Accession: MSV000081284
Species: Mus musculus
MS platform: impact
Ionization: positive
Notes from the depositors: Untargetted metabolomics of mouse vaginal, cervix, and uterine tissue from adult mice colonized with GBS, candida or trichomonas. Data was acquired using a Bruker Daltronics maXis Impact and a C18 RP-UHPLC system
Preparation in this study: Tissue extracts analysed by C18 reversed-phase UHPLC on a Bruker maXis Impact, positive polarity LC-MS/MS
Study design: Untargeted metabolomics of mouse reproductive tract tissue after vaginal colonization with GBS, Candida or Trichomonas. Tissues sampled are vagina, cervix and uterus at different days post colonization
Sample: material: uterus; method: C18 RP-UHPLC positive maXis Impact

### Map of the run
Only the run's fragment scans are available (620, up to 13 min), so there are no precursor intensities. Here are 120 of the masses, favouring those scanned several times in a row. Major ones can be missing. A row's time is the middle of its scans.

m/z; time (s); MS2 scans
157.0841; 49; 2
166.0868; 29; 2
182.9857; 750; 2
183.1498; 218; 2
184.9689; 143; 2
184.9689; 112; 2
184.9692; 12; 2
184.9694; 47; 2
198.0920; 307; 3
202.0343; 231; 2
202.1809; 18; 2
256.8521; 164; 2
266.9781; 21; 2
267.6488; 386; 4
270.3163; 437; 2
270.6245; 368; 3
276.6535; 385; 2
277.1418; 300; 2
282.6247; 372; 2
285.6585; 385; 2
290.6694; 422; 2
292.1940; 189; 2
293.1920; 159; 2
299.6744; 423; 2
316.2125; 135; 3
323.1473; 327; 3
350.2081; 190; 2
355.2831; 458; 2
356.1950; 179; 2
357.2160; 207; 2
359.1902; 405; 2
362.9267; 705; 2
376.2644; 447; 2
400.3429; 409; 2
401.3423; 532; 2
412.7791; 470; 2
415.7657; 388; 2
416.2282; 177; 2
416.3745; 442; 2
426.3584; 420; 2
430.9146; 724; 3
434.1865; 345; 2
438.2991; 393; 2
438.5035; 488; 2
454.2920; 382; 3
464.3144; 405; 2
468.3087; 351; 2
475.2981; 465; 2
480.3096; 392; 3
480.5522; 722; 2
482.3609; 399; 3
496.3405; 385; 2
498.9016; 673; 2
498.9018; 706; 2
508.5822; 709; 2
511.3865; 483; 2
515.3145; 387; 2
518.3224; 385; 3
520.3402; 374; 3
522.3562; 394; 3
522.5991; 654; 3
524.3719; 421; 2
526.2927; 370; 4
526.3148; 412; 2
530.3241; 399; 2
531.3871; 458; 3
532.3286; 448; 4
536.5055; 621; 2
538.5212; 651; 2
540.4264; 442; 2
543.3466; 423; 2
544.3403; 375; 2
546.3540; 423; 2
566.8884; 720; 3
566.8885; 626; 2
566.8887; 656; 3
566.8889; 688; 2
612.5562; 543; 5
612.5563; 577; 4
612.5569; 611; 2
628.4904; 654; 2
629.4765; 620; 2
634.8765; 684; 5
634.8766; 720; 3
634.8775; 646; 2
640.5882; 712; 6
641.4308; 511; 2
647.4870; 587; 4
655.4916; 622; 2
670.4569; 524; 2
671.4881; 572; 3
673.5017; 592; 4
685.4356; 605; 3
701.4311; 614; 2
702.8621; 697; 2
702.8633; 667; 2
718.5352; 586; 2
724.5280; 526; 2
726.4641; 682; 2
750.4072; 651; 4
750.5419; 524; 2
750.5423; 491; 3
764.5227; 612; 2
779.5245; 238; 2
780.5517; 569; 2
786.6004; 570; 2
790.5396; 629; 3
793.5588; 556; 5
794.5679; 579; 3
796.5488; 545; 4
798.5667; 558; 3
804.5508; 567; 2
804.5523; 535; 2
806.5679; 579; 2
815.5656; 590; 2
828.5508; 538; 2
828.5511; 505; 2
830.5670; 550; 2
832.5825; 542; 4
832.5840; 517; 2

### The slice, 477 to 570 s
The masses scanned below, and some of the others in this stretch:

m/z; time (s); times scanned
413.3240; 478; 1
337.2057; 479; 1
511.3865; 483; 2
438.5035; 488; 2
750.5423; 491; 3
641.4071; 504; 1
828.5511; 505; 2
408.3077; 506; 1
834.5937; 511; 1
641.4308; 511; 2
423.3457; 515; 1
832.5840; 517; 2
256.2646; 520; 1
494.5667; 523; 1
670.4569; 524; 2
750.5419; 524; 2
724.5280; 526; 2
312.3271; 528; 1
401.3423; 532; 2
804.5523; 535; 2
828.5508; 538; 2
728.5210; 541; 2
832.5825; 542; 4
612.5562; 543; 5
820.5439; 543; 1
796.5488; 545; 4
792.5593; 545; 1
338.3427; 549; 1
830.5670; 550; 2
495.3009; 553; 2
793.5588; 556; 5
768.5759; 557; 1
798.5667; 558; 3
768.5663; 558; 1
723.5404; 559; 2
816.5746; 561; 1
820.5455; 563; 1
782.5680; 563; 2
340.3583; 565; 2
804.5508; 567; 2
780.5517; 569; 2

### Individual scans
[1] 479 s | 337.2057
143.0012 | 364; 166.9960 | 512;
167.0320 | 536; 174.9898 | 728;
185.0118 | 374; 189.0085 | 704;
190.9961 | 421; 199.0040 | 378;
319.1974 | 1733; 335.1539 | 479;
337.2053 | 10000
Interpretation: Tentative composition C19H30ClN2O+. A better scan would help confirm this.

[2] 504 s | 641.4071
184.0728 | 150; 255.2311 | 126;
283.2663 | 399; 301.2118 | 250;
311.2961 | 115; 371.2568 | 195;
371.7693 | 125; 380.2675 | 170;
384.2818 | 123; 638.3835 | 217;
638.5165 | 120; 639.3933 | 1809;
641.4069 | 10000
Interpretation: Tentative composition C36H58NaO8+. A better scan would help confirm this.

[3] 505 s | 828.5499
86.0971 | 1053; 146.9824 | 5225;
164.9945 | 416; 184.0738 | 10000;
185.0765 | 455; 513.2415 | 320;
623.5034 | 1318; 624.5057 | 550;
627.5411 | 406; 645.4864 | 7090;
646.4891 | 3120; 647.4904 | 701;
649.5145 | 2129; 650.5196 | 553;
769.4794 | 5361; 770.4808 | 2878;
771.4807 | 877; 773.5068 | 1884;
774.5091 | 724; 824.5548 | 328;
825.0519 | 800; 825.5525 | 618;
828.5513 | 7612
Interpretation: Tentative composition C46H80NNaO8P+. (p = 0.89) Class: Glycerophospholipids.

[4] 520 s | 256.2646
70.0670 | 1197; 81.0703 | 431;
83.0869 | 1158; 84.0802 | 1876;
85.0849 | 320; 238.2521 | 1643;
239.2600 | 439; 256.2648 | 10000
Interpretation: Ion formula C16H34NO+; adduct and structure open. A better scan would help confirm this.

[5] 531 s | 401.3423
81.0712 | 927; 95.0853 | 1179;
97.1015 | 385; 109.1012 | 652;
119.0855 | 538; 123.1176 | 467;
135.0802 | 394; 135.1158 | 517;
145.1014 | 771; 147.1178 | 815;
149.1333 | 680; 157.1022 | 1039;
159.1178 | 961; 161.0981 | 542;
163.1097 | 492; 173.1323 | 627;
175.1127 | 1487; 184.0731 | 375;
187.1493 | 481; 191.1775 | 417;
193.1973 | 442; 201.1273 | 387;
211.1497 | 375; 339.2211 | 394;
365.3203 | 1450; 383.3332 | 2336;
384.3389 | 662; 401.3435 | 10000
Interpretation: Likely 7-Oxocholesterol, CC(C)CCCC(C)C1CCC2C3C(=O)C=C4CC(O)CCC4(C)C3CCC12C or a close isomer (C27H44O2, [M+H]+). (p = 0.83). Class: Steroids and steroid derivatives.
Ranked candidates for C27H44O2 [M+H]+:
7-Oxocholesterol, CC(C)CCCC(C)C1CCC2C3C(=O)C=C4CC(O)CCC4(C)C3CCC12C 45%
alfacalcidol, C=C1C(=CC=C2CCCC3(C)C2CCC3C(C)CCCC(C)C)CC(O)CC1O 7%
5.alpha.Cholest-7-ene-3.beta.ol-6-one, CC(C)CCCC(C)C1CCC2C3=CC(=O)C4CC(O)CCC4(C)C3CCC21C 6%
CC(C)CCCC(C)C1CC2OC23C2CC=C4CC(O)CCC4(C)C2CCC13C 5%
CCC(CCC(C)C1CCC2C1CCC1C3CCC(O)CC3=CC(=O)C12)C(C)C 5%
other 32%

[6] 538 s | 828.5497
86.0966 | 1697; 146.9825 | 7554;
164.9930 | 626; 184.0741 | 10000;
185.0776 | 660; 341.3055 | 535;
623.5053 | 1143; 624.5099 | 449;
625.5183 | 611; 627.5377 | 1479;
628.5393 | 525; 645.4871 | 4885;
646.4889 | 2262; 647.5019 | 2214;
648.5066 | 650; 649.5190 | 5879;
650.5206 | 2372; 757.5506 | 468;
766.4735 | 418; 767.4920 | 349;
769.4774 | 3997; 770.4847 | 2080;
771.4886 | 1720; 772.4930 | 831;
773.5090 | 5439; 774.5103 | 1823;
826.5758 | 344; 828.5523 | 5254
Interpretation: Tentative composition C46H80NNaO8P+. (p = 0.53)

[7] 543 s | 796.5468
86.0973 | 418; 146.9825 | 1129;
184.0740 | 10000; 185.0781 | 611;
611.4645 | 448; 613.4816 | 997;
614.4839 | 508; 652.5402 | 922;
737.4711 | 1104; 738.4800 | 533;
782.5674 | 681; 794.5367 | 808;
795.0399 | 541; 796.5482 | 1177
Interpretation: Tentative composition C42H80NNaO9P+. (p = 0.64)

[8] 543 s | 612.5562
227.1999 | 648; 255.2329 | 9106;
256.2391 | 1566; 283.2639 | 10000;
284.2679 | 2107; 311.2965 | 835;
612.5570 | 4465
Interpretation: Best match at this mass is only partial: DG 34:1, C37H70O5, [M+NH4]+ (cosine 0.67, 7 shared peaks). Tentative formulas, best first: C37H74NO5+ 0.86. Under C37H74NO5+: fragment formulas: 311.2965 C20H39O2+, 283.2639 C18H35O2+, 255.2329 C16H31O2+.

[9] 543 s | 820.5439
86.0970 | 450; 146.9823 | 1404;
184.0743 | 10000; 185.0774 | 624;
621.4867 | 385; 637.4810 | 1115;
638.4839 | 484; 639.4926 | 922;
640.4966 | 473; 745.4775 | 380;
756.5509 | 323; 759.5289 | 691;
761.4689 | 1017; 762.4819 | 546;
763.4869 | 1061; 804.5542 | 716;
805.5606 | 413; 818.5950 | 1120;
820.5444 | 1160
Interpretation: Tentative composition C44H80NNaO9P+. A better scan would help confirm this. (p = 0.75)

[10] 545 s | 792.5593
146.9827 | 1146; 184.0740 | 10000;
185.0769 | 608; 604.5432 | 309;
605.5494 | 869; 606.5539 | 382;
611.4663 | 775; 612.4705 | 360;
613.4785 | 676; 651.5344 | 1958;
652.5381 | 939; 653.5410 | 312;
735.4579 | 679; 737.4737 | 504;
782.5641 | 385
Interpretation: Tentative composition C45H79NO8P+. A better scan would help confirm this. (p = 0.68)

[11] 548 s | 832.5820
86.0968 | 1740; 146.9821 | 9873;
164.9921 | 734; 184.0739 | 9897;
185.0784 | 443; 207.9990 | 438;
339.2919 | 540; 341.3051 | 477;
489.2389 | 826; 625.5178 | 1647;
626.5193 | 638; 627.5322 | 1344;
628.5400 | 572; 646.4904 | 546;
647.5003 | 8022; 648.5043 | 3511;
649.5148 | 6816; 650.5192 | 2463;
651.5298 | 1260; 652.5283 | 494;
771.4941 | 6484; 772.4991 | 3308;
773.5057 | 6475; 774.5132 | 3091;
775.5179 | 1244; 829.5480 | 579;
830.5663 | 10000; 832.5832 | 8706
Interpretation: Tentative composition C48H83NO8P+. A better scan would help confirm this. (p = 0.87)

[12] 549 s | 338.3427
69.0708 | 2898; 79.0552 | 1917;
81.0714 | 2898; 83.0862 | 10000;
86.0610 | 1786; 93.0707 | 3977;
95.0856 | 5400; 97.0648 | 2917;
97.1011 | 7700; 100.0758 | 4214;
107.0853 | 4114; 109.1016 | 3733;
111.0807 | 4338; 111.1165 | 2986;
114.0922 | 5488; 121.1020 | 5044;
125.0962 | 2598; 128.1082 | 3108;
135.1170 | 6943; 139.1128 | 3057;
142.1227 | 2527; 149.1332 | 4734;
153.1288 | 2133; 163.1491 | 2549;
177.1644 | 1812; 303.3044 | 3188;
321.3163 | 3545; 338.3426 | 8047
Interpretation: Likely formula C22H43NO ([M+H]+, ion C22H44NO+). (p = 0.97) Class: Fatty Acyls.

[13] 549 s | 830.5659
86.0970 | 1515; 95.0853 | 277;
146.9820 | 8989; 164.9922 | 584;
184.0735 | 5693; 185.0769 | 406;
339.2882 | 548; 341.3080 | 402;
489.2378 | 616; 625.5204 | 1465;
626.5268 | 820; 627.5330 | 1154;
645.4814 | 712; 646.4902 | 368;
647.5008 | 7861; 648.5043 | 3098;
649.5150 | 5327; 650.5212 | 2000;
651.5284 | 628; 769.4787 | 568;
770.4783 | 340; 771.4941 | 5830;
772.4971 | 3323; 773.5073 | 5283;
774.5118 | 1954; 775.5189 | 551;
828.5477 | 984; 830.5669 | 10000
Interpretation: Probably PC 38:5, C46H82NO8P, as [M+Na]+. A better scan would help confirm this. (p = 0.88)

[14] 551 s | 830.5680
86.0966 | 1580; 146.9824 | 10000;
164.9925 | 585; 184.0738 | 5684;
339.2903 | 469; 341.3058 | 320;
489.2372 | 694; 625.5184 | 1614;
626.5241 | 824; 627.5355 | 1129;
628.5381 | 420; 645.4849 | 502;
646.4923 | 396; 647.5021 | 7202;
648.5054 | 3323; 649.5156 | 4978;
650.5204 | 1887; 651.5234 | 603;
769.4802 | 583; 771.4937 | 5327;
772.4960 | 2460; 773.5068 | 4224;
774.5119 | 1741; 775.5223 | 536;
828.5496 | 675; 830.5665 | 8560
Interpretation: Lipid PC 38:5 (C46H82NO8P, [M+Na]+); chains and positions are not fixed. (p = 0.94)

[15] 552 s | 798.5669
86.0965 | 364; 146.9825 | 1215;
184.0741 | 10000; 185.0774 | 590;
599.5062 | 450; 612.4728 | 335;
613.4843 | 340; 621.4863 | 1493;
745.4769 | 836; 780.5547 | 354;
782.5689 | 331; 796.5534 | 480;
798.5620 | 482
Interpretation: Assigned product ions: 599.5062 C39H67O4+, 184.0741 C5H15NO4P+. Lipid PC 36:4;O (C44H80NO9P, [M+H]+); chains and positions are not fixed. (p = 0.93)

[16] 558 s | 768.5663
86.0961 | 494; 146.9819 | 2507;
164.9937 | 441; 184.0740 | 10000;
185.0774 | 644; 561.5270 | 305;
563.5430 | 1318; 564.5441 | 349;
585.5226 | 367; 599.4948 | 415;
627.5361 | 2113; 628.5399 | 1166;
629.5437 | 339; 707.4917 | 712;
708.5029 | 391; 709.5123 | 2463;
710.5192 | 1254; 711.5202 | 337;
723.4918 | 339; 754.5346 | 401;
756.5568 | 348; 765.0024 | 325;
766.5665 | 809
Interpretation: A weak lead: PC 32:0;O2, C40H80NO10P, [M+H]+. What was isolated is the M+2 isotope of that ion. (p = 0.55)

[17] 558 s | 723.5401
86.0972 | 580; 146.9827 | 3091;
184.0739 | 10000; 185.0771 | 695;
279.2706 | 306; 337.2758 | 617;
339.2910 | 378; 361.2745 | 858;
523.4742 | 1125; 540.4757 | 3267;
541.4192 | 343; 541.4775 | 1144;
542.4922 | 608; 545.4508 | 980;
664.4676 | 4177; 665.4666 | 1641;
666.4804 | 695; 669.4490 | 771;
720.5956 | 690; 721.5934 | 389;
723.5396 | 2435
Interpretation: Tentative composition C39H77N2NaO6P+. (p = 0.89) Class: Sphingolipids. A better scan would help confirm this.

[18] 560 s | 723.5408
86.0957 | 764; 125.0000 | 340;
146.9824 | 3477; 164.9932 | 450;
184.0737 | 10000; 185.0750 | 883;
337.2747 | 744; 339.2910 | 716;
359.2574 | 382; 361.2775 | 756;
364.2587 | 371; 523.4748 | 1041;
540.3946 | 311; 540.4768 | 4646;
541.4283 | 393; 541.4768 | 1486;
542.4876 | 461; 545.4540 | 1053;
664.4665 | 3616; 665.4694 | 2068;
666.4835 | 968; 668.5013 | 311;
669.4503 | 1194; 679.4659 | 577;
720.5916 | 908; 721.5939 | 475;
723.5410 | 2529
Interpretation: Ion formula C39H77N2NaO6P+; adduct and structure open. (p = 0.99) Class: Sphingolipids.

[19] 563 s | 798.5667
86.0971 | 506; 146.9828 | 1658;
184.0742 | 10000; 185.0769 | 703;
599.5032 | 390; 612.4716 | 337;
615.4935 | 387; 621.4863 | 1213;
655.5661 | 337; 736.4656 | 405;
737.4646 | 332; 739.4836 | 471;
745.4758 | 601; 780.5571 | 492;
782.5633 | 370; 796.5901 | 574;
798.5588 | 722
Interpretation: Lipid PC 36:4;O (C44H80NO9P, [M+H]+); chains and positions are not fixed. (p = 0.90)

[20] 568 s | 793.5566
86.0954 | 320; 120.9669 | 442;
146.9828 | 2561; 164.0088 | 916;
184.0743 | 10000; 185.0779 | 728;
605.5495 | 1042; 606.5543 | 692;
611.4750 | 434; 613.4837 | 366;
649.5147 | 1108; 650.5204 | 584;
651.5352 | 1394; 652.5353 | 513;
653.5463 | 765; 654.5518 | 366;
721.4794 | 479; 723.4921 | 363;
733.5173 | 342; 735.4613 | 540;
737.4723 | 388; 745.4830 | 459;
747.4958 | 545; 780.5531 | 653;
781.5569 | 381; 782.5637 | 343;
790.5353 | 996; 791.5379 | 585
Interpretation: Ion formula C45H79NO8P+; adduct and structure open. (p = 0.94) Class: Glycerophospholipids. What was isolated is the M+1 isotope of that ion.

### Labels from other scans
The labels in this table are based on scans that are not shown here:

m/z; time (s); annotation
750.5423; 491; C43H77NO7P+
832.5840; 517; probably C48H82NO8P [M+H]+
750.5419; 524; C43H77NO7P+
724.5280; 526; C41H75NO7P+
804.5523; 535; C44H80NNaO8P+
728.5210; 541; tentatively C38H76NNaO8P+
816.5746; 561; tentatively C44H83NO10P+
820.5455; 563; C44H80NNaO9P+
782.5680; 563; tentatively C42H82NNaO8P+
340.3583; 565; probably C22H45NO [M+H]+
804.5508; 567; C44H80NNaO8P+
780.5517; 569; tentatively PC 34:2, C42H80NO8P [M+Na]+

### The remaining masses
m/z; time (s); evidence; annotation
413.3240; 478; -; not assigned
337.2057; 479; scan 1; tentatively C19H30ClN2O+
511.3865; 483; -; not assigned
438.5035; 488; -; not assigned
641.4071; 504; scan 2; tentatively C36H58NaO8+
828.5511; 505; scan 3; tentatively C46H80NNaO8P+
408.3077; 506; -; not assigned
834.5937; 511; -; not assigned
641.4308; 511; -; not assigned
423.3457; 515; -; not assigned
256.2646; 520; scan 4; probably C16H34NO+
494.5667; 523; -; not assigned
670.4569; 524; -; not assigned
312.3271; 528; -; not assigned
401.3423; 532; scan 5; likely 7-Oxocholesterol or an isomer, C27H44O2 [M+H]+
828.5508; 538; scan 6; tentatively C46H80NNaO8P+
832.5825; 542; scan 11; tentatively C48H83NO8P+
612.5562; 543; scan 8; not assigned
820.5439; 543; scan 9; tentatively C44H80NNaO9P+
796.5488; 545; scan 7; tentatively C42H80NNaO9P+
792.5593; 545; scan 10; tentatively C45H79NO8P+
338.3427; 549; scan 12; probably C22H43NO [M+H]+
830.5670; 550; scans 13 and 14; likely PC 38:5, C46H82NO8P [M+Na]+
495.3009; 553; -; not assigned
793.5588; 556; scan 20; perhaps an isotope peak of C45H79NO8P+
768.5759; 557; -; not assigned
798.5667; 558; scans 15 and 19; PC 36:4;O, C44H80NO9P [M+H]+
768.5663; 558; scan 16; perhaps an isotope peak of C40H81NO10P+
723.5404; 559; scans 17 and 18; tentatively C39H77N2NaO6P+